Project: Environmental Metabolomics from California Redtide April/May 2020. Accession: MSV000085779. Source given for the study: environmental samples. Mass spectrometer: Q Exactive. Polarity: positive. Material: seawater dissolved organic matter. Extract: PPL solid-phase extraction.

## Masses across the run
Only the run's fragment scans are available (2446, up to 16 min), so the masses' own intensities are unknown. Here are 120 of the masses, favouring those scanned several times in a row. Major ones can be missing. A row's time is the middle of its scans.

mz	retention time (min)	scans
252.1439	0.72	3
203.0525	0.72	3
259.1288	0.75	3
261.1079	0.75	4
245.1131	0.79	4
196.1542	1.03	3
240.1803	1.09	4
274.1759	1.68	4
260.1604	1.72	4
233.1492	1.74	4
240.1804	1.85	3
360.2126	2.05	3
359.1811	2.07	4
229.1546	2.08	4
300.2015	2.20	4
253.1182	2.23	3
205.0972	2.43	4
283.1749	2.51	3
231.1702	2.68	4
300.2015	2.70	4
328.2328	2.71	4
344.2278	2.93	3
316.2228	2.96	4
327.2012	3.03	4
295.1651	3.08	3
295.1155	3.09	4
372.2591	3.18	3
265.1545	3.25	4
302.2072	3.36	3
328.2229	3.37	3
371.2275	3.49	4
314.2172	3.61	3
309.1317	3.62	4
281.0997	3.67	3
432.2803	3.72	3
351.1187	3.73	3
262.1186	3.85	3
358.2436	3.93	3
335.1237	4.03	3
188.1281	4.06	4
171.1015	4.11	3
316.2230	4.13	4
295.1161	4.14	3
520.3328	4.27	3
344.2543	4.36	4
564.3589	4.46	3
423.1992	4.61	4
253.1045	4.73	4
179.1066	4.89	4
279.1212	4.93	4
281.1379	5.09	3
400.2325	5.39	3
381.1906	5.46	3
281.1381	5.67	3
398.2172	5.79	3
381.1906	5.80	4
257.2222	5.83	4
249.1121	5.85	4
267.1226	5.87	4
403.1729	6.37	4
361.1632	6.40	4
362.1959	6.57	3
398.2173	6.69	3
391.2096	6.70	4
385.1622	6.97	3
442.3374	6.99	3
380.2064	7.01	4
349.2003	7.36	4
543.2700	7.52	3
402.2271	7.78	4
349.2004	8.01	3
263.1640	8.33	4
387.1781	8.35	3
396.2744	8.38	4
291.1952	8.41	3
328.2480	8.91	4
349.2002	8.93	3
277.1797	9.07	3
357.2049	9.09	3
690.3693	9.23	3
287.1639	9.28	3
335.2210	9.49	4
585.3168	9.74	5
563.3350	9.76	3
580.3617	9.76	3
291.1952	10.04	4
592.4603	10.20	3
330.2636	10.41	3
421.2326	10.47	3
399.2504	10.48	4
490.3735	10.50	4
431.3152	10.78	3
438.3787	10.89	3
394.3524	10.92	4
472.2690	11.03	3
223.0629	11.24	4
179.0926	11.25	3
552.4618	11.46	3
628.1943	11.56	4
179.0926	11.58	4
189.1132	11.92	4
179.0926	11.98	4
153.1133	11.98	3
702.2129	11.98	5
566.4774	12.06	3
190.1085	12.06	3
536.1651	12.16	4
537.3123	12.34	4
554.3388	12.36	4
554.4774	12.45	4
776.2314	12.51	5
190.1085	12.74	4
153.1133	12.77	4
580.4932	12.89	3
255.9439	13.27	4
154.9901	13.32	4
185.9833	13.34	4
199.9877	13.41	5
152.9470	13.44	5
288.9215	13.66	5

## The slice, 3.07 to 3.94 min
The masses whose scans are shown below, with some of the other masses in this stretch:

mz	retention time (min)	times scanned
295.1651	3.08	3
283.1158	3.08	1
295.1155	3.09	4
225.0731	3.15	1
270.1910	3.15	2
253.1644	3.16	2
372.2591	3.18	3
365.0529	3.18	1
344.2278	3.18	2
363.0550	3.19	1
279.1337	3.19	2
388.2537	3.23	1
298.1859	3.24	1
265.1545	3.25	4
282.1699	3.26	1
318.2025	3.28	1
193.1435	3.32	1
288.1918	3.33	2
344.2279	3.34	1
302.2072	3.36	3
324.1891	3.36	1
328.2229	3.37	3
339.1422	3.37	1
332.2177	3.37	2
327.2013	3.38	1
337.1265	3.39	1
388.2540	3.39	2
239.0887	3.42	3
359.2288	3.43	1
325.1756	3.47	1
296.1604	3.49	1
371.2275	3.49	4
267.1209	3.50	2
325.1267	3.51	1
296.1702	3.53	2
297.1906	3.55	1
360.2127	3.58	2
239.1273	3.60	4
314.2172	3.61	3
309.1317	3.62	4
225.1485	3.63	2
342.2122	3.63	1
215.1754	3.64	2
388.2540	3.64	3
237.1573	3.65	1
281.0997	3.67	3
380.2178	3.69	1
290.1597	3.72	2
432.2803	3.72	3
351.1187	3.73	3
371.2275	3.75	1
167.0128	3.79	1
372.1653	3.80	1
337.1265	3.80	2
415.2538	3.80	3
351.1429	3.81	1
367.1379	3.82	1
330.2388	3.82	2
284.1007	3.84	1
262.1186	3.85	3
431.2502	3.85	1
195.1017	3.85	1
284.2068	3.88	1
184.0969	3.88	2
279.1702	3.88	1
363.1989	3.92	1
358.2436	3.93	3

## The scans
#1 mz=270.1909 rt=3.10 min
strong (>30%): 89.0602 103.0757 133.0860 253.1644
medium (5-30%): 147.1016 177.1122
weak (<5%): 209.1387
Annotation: 2,5,8,11,14-Pentaoxahexadecan-16-ol, COCCOCCOCCOCCOCCO; C11H24O6, [M+NH4]+. No standard was run. Estimated probability 0.95. Likely class: Organooxygen compounds.
Possible structures for C11H24O6 [M+NH4]+ (probability):
2,5,8,11,14-Pentaoxahexadecan-16-ol, COCCOCCOCCOCCOCCO: 95%
other: 5%
Peak assignments:
253.1644: C11H25O6+ (loss of NH3)
209.1387: C9H21O5+ (loss of C2H7NO)
177.1122: C8H17O4+
147.1016: C7H15O3+ from *CCOCCOCCOC
103.0757: C5H11O2+ from *CCOCCOC
89.0602: C4H9O2+

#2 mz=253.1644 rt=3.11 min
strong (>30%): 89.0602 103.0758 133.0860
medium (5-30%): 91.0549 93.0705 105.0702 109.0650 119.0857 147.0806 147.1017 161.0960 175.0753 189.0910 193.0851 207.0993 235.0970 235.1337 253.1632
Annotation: Comes out with scan 1, and the two masses fit one molecule, C11H24O6, as [M+NH4]+ there and [M+H]+ here. So this ion is probably C11H25O6+.
Peak assignments:
253.1632: C11H25O6+ precursor
147.1017: C7H15O3+ (loss of C4H10O3)
119.0857: C9H11+
109.0650: C7H9O+
105.0702: C8H9+
103.0758: C5H11O2+ (loss of C6H14O4)
93.0705: C7H9+
91.0549: C7H7+
89.0602: C4H9O2+ (loss of C7H16O4)

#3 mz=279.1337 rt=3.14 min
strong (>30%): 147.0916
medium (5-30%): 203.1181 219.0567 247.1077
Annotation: C14H19N2O4+; most likely C14H18N2O4 as [M+H]+. No structure assigned. Estimated probability 0.76.
Possible structures for C14H18N2O4 [M+H]+ (probability):
alpha-ribazole, Cc1cc2ncn(C3OC(CO)C(O)C3O)c2cc1C: 12%
other: 88%
Peak assignments:
247.1077: C13H15N2O3+ (loss of CH4O)
203.1181: C12H15N2O+ (loss of C2H4O3)
147.0916: C9H11N2+ (loss of C5H8O4)

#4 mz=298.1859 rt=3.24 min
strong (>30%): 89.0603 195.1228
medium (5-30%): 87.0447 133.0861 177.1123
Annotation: C12H28NO7+; most likely C12H24O7 as [M+NH4]+. No structure assigned. Estimated probability 0.99.
Possible structures for C12H24O7 [M+NH4]+ (probability):
O=CCOCCOCCOCCOCCOCCO: 40%
COC(=O)CCOCCOCCOCCOCCO: 4%
CC(C)(OCCOCCOCCOCCO)C(=O)O (in silico): 3%
other: 53%
Peak assignments:
195.1228: C8H19O5+ (loss of C4H9NO2)
177.1123: C8H17O4+ (loss of C4H11NO3)
89.0603: C4H9O2+
87.0447: C4H7O2+

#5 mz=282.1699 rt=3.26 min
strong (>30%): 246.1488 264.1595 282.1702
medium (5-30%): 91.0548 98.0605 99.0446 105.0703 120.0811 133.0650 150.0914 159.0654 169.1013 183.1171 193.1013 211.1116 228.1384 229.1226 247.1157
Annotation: C15H24NO4+; most likely C15H23NO4 as [M+H]+. No structure assigned. Estimated probability 0.99.
Peak assignments:
282.1702: C15H24NO4+ precursor
264.1595: C15H22NO3+ (loss of H2O)
246.1488: C15H20NO2+ (loss of 2 H2O)
229.1226: C15H17O2+ (loss of 2 H2O + NH3)
228.1384: C15H18NO+ (loss of 3 H2O)
211.1116: C15H15O+
193.1013: C15H13+
183.1171: C14H15+
169.1013: C13H13+
159.0654: C7H11O4+ (loss of C8H13N)
150.0914: C9H12NO+ (loss of C6H12O3)
133.0650: C9H9O+ (loss of C6H15NO3)
120.0811: C8H10N+ (loss of C7H14O4)
105.0703: C8H9+ (loss of C7H15NO4)
99.0446: C5H7O2+ (loss of C10H17NO2)
98.0605: C5H8NO+ (loss of C10H16O3)
91.0548: C7H7+ (loss of C8H17NO4)

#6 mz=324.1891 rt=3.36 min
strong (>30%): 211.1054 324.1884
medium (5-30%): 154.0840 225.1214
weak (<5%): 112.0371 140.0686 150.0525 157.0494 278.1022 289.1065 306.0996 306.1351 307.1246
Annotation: C14H27N3NaO4+; most likely C14H27N3O4 as [M+Na]+. No structure assigned. Estimated probability 0.97.
Peak assignments:
324.1884: C14H27N3NaO4+ precursor
225.1214: C9H18N2NaO3+ (loss of C5H9NO)
211.1054: C8H16N2NaO3+ (loss of C6H11NO)
157.0494: C7H9O4+ (loss of C7H18N3Na)
154.0840: C6H13NNaO2+ (loss of C8H14N2O2)
150.0525: C6H9NNaO2+ (loss of C8H18N2O2)
140.0686: C5H11NNaO2+ (loss of C9H16N2O2)
112.0371: C3H7NNaO2+

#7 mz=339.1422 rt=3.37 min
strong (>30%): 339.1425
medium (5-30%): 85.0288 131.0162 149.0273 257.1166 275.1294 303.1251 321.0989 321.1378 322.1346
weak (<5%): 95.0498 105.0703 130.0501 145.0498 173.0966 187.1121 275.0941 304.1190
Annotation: Small ions: 145.0498 C6H9O4+, 130.0501 C5H8NO3+, 105.0703 C8H9+, 95.0498 C6H7O+, 85.0288 C4H5O2+.

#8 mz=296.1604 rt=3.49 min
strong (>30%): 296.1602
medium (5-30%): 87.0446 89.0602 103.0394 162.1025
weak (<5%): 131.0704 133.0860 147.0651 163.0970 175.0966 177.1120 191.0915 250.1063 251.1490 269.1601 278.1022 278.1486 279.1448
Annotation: Ion C14H22N3O4+; neutral C14H21N3O4, RDBE 6; structure open.
Peak assignments:
296.1602: C14H22N3O4+ precursor
175.0966: C8H15O4+ (loss of C6H7N3)
163.0970: C7H15O4+ (loss of C7H7N3)
162.1025: C9H12N3+ (loss of C5H10O4)
147.0651: C6H11O4+ (loss of C8H11N3)
131.0704: C6H11O3+ (loss of C8H11N3O)
103.0394: C4H7O3+ (loss of C10H15N3O)
87.0446: C4H7O2+

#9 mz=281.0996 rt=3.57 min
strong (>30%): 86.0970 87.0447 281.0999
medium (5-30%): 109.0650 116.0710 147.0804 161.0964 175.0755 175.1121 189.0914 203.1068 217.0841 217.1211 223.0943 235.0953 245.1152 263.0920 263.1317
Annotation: Tentative composition C10H21N2O3S2+. A better scan would help confirm this. Estimated probability 0.67.
Possible structures for C10H20N2O3S2 [M+H]+ (probability):
CCC(C)C(NC(=O)C(N)CSSC)C(=O)O (in silico): 10%
CSSCC(N)C(=O)NC(CC(C)C)C(=O)O (in silico): 3%
other: 87%
Peak assignments:
281.0999: C10H21N2O3S2+ precursor
223.0943: C8H19N2OS2+ (loss of C2H2O2)
217.0841: C9H17N2S2+ (loss of CH2O2 + H2O)
147.0804: C10H11O+
116.0710: C5H10NO2+ (loss of C5H11NOS2)
109.0650: C7H9O+
87.0447: C4H7O2+ (loss of C6H14N2OS2)
86.0970: C5H12N+ (loss of C5H9NO3S2)

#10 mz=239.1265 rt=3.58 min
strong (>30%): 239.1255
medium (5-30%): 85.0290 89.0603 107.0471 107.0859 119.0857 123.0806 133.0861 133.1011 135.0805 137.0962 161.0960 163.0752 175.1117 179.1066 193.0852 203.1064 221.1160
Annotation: Mass differences fit H2O to 221.1160, 2 H2O to 203.1064, C2H6O to 193.0852, C2H4O2 to 179.1066. Small ions: 161.0960 C11H13O+, 137.0962 C9H13O+, 119.0857 C9H11+, 107.0859 C8H11+, 89.0603 C4H9O2+, 85.0290 C4H5O2+. Commonly read as 89.0603 (polyethylene glycol unit), though other structures fit.

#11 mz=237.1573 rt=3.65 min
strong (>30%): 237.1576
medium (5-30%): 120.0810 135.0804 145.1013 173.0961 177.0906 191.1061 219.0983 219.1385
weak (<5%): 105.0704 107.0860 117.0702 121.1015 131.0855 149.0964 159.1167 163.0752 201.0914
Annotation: Composition C11H22N2NaO2+; not identified further. Another ion of the same compound would help confirm this. Estimated probability 0.95.
Peak assignments:
237.1576: C11H22N2NaO2+ precursor
149.0964: C10H13O+
131.0855: C10H11+
120.0810: C8H10N+
117.0702: C9H9+
107.0860: C8H11+
105.0704: C8H9+

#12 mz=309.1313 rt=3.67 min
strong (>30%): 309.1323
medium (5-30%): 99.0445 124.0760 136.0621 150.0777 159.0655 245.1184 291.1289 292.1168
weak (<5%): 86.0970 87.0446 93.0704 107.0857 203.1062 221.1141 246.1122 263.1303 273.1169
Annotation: Small ions: 159.0655 C7H11O4+, 150.0777 C6H8N5+, 136.0621 C5H6N5+, 124.0760 C7H10NO+, 107.0857 C8H11+, 99.0445 C5H7O2+, 93.0704 C7H9+, 87.0446 C4H7O2+, 86.0970 C5H12N+. Commonly read as 136.0621 (protonated adenine), 86.0970 (leucine or isoleucine immonium), though other structures fit.

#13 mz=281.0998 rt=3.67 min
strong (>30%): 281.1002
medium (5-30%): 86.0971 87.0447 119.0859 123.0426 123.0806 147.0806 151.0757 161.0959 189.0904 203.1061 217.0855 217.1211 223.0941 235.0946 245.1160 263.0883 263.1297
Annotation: Mass differences fit CH2O2 to 235.0946, CH2O2 + H2O to 217.0855. Small ions: 151.0757 C9H11O2+, 119.0859 C9H11+, 87.0447 C4H7O2+.

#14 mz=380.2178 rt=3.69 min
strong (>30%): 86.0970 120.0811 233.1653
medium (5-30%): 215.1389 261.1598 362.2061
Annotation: C19H30N3O5+; most likely C19H29N3O5 as [M+H]+. No structure assigned. Estimated probability 0.98.
Possible structures for C19H29N3O5 [M+H]+ (probability):
Leu-Phe-Thr, CC(C)CC(N)C(=O)NC(Cc1ccccc1)C(=O)NC(C(=O)O)C(C)O: 23%
other: 77%
Peak assignments:
261.1598: C15H21N2O2+ (loss of C4H9NO3)
233.1653: C14H21N2O+ (loss of C5H9NO4)
215.1389: C10H19N2O3+ (loss of C9H11NO2)
120.0811: C8H10N+
86.0970: C5H12N+

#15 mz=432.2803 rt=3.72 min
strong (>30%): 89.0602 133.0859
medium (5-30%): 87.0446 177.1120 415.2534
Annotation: Tentatively Nonaethylene glycol, OCCOCCOCCOCCOCCOCCOCCOCCOCCO (C18H38O10, [M+NH4]+). Estimated probability 0.56. Likely class: Organooxygen compounds.
Possible structures for C18H38O10 [M+NH4]+ (probability):
Nonaethylene glycol, OCCOCCOCCOCCOCCOCCOCCOCCOCCO: 56%
other: 44%
Peak assignments:
415.2534: C18H39O10+ (loss of NH3)
177.1120: C8H17O4+
89.0602: C4H9O2+
87.0446: C4H7O2+

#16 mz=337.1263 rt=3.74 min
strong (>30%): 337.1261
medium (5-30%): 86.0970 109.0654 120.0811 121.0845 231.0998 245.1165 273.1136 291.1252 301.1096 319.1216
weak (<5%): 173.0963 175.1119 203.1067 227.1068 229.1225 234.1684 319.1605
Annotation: Small ions: 120.0811 C8H10N+, 109.0654 C7H9O+, 86.0970 C5H12N+. Commonly read as 120.0811 (phenylalanine immonium), 86.0970 (leucine or isoleucine immonium), though other structures fit.

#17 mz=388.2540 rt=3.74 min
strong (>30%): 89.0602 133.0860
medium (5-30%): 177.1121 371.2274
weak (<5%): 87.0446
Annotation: Tentatively Octaethylene glycol, OCCOCCOCCOCCOCCOCCOCCOCCO (C16H34O9, [M+NH4]+). Estimated probability 0.56. Likely class: Organooxygen compounds.
Possible structures for C16H34O9 [M+NH4]+ (probability):
Octaethylene glycol, OCCOCCOCCOCCOCCOCCOCCOCCO: 56%
other: 44%
Peak assignments:
371.2274: C16H35O9+ (loss of NH3)
177.1121: C8H17O4+
89.0602: C4H9O2+
87.0446: C4H7O2+

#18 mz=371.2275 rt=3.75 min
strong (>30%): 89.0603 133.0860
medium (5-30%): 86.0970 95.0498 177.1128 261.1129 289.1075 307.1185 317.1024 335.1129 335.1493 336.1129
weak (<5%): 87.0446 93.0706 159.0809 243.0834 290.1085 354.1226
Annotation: Likely Octaethylene glycol, OCCOCCOCCOCCOCCOCCOCCOCCO or a close isomer (C16H34O9, [M+H]+). Estimated probability 0.75.
Possible structures for C16H34O9 [M+H]+ (probability):
Octaethylene glycol, OCCOCCOCCOCCOCCOCCOCCOCCO: 36%
other: 64%
Peak assignments:
177.1128: C8H17O4+ (loss of C8H18O5)
159.0809: C11H11O+
95.0498: C6H7O+
93.0706: C7H9+
89.0603: C4H9O2+
87.0446: C4H7O2+

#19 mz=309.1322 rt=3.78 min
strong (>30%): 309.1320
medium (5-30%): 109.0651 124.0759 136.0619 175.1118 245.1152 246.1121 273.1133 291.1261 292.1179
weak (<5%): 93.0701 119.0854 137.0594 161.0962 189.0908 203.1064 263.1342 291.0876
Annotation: Small ions: 136.0619 C5H6N5+, 124.0759 C7H10NO+, 119.0854 C9H11+, 109.0651 C7H9O+, 93.0701 C7H9+. Commonly read as 136.0619 (protonated adenine), though other structures fit.

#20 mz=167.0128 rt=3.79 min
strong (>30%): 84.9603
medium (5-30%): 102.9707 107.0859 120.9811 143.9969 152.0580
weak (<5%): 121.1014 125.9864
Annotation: Likely inorganic or metal-containing ion. Estimated probability 0.80.

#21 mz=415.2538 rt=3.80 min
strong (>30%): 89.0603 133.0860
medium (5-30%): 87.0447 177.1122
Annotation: Elutes with scan 15, and together they fit one molecule, C18H38O10, as [M+NH4]+ there and [M+H]+ here. From this scan alone: Tentative composition C19H35N4O6+. May be an in-source fragment. Estimated probability 0.89.
Peak assignments:
177.1122: C8H17O4+
89.0603: C4H9O2+
87.0447: C4H7O2+

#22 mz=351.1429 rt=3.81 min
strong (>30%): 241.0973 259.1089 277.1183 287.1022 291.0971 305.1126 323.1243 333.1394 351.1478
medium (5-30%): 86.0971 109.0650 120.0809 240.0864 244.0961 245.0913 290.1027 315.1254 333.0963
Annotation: Small ions: 120.0809 C8H10N+, 109.0650 C7H9O+. Commonly read as 120.0809 (phenylalanine immonium), though other structures fit.

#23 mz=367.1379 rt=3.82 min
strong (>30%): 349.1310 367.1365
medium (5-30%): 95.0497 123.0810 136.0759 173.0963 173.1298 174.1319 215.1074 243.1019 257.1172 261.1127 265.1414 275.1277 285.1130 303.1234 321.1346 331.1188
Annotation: Mass differences fit CH2O2 + H2O to 303.1234. Small ions: 136.0759 C8H10NO+, 95.0497 C6H7O+. Commonly read as 136.0759 (tyrosine immonium), though other structures fit.

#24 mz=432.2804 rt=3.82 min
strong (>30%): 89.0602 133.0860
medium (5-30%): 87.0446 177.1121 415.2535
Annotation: Tentatively Nonaethylene glycol, OCCOCCOCCOCCOCCOCCOCCOCCOCCO (C18H38O10, [M+NH4]+). Estimated probability 0.56. Likely class: Organooxygen compounds.
Possible structures for C18H38O10 [M+NH4]+ (probability):
Nonaethylene glycol, OCCOCCOCCOCCOCCOCCOCCOCCOCCO: 56%
other: 44%
Peak assignments:
415.2535: C18H39O10+ (loss of NH3)
177.1121: C8H17O4+
89.0602: C4H9O2+
87.0446: C4H7O2+

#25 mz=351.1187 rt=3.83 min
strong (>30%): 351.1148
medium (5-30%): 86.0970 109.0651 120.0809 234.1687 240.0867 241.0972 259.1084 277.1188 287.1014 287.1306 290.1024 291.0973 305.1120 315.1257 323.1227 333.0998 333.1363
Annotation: Mass differences fit C2H4O2 to 291.0973, C2H2O3 to 277.1188. Small ions: 120.0809 C8H10N+, 109.0651 C7H9O+, 86.0970 C5H12N+. Commonly read as 120.0809 (phenylalanine immonium), 86.0970 (leucine or isoleucine immonium), though other structures fit.

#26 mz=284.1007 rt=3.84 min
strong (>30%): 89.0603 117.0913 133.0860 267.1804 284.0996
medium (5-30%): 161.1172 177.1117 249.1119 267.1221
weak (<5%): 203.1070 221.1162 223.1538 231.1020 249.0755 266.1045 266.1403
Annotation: Composition C13H15N3NaO3+; not identified further. Another ion of the same compound would help confirm this.

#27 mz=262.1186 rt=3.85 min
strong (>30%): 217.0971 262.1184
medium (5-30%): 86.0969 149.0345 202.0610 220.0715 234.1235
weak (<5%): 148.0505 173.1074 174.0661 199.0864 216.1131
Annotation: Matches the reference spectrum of Imazapyr. Formula C13H15N3O3, ion [M+H]+, structure CC(C)C1(C)N=C(c2ncccc2C(=O)O)NC1=O.
Peak assignments:
262.1184: C13H16N3O3+ precursor
234.1235: C12H16N3O2+ (loss of CO)
220.0715: C10H10N3O3+ (loss of C3H6)
217.0971: C12H13N2O2+ (loss of CH3NO)
216.1131: C12H14N3O+ (loss of CH2O2)
202.0610: C10H8N3O2+ (loss of C3H8O)
199.0864: C12H11N2O+ (loss of CH5NO2)
174.0661: C9H8N3O+ (loss of C4H8O2)
173.1074: C11H13N2+ (loss of C2H3NO3)
149.0345: C7H5N2O2+ (loss of C6H11NO)
148.0505: C7H6N3O+ (loss of C6H10O2)
86.0969: C5H12N+ (loss of C8H4N2O3)

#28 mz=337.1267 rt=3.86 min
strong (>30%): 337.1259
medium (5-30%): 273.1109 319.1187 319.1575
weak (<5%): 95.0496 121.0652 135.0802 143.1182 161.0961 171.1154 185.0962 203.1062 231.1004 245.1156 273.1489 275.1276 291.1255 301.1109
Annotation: Mass differences fit CH2O2 + H2O to 273.1109, C6H8O6 to 161.0961. Small ions: 161.0961 C11H13O+, 143.1182 C7H15N2O+, 121.0652 C8H9O+, 95.0496 C6H7O+.

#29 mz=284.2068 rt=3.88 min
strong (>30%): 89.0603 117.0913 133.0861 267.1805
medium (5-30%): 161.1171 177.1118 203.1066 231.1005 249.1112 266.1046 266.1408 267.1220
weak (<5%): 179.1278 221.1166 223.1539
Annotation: [M+NH4]+ of C12H26O6; a weak lead is 3,6,9,12,15-Pentaoxaheptadecan-1-ol, CCOCCOCCOCCOCCOCCO or something close to it. Estimated probability 0.51. Likely class: Organooxygen compounds.
Possible structures for C12H26O6 [M+NH4]+ (probability):
3,6,9,12,15-Pentaoxaheptadecan-1-ol, CCOCCOCCOCCOCCOCCO: 34%
other: 66%
Peak assignments:
267.1805: C12H27O6+ (loss of NH3)
223.1539: C10H23O5+ (loss of C2H7NO)
179.1278: C8H19O4+ (loss of C4H11NO2)
117.0913: C6H13O2+
89.0603: C4H9O2+

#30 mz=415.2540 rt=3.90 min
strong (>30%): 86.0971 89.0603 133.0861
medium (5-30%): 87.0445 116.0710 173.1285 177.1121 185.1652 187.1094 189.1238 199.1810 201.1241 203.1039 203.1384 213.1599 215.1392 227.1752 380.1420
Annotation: Comes out with scan 15, and together they fit one molecule, C18H38O10, as [M+NH4]+ there and [M+H]+ here. From this scan alone: Small ions: 173.1285 C8H17N2O2+, 116.0710 C5H10NO2+, 89.0603 C4H9O2+, 87.0445 C4H7O2+. Commonly read as 89.0603 (polyethylene glycol unit), though other structures fit.

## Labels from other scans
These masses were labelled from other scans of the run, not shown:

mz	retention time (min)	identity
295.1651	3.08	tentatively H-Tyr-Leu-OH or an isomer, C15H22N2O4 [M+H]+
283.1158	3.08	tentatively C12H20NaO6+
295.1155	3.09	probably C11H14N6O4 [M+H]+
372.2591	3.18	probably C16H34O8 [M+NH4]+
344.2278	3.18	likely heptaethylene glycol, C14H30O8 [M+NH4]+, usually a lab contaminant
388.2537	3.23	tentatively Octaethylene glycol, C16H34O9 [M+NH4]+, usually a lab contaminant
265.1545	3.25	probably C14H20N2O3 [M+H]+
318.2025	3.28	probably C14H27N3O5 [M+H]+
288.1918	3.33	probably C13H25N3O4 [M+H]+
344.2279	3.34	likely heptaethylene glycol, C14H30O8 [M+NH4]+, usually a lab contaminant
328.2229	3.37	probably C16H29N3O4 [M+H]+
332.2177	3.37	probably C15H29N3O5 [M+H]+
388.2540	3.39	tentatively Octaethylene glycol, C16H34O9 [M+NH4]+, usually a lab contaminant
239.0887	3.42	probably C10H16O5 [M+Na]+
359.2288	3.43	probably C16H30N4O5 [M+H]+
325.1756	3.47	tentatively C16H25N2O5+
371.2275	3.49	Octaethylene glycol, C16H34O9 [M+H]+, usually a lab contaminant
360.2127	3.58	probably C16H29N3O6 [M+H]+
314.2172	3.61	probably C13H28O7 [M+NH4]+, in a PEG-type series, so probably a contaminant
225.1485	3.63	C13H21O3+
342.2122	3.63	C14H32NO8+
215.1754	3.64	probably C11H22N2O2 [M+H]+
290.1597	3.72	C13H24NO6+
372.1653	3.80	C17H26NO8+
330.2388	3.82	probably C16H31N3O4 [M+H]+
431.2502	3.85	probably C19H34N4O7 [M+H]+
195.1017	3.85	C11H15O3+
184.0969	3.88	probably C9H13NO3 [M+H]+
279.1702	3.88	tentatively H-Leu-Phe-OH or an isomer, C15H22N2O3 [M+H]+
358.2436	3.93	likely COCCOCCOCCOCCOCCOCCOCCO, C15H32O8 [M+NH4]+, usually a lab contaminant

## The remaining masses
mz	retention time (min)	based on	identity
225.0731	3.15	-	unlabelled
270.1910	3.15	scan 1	2,5,8,11,14-Pentaoxahexadecan-16-ol, C11H24O6 [M+NH4]+, usually a lab contaminant
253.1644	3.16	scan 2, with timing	probably [M+H]+ of the molecule that gives 270.1910 (2,5,8,11,14-Pentaoxahexadecan-16-ol), usually a lab contaminant
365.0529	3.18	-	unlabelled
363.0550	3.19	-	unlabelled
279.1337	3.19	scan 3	probably C14H18N2O4 [M+H]+
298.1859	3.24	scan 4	probably C12H24O7 [M+NH4]+
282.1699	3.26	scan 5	probably C15H23NO4 [M+H]+
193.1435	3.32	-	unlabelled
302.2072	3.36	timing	probably [M+H]+ of the molecule that gives 324.1891 (C14H27N3O4)
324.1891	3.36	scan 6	probably C14H27N3O4 [M+Na]+
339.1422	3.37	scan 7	unlabelled
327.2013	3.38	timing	probably [M+H]+ of the molecule that gives 344.2279 (likely heptaethylene glycol), usually a lab contaminant
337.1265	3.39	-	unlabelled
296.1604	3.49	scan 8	C14H22N3O4+
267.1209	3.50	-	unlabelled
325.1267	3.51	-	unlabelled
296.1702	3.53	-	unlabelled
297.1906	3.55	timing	probably [M+H]+ of the molecule that gives 314.2172 (C13H28O7), in a PEG-type series, so probably a contaminant
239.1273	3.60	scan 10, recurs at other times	unlabelled (perhaps background, or a peak's tail)
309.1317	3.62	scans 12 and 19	unlabelled
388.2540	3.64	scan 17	tentatively Octaethylene glycol, C16H34O9 [M+NH4]+, usually a lab contaminant
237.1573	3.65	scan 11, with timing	probably [M+Na]+ of the molecule that gives 215.1754 (C11H22N2O2)
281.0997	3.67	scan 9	tentatively C10H21N2O3S2+
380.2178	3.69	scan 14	probably C19H29N3O5 [M+H]+
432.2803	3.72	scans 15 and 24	tentatively Nonaethylene glycol, C18H38O10 [M+NH4]+, usually a lab contaminant
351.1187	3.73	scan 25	unlabelled
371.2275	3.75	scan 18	likely Octaethylene glycol or an isomer, C16H34O9 [M+H]+, usually a lab contaminant
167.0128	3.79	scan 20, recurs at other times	probably an inorganic or metal-containing ion (perhaps background, or a peak's tail)
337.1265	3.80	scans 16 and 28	unlabelled
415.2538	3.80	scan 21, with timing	tentatively C19H35N4O6+, though it may just be [M+H]+ of the molecule that gives 432.2803 (tentatively Nonaethylene glycol), usually a lab contaminant
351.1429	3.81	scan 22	unlabelled
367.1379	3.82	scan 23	unlabelled
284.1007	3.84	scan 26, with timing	probably [M+Na]+ of the molecule that gives 262.1186 (putatively Imazapyr)
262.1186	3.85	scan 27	putatively Imazapyr, C13H15N3O3 [M+H]+
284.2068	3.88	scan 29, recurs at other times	tentatively 3,6,9,12,15-Pentaoxaheptadecan-1-ol or an isomer, C12H26O6 [M+NH4]+, usually a lab contaminant (perhaps background, or a peak's tail)
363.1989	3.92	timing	probably [M+Na]+ of the molecule that gives 358.2436 (likely COCCOCCOCCOCCOCCOCCOCCO), usually a lab contaminant

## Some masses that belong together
- At 3.15 min, 2 masses probably come from one molecule, 2,5,8,11,14-Pentaoxahexadecan-16-ol (C11H24O6), usually a lab contaminant: 270.1910 [M+NH4]+ and 253.1644 [M+H]+.
- At 3.34 min, 2 masses probably come from one molecule, likely heptaethylene glycol (C14H30O8), usually a lab contaminant: 344.2279 [M+NH4]+ and 327.2013 [M+H]+.
- At 3.36 min, 2 masses probably come from one molecule, C14H27N3O4: 324.1891 [M+Na]+ and 302.2072 [M+H]+.
- At 3.61 min, 2 masses probably come from one molecule, C13H28O7, in a PEG-type series, so probably a contaminant: 314.2172 [M+NH4]+ and 297.1906 [M+H]+.
- At 3.64 min, 2 masses probably come from one molecule, C11H22N2O2: 215.1754 [M+H]+ and 237.1573 [M+Na]+.
- At 3.85 min, 2 masses probably come from one molecule, putatively Imazapyr (C13H15N3O3): 262.1186 [M+H]+ and 284.1007 [M+Na]+.
- At 3.93 min, 2 masses probably come from one molecule, likely COCCOCCOCCOCCOCCOCCOCCO (C15H32O8), usually a lab contaminant: 358.2436 [M+NH4]+ and 363.1989 [M+Na]+.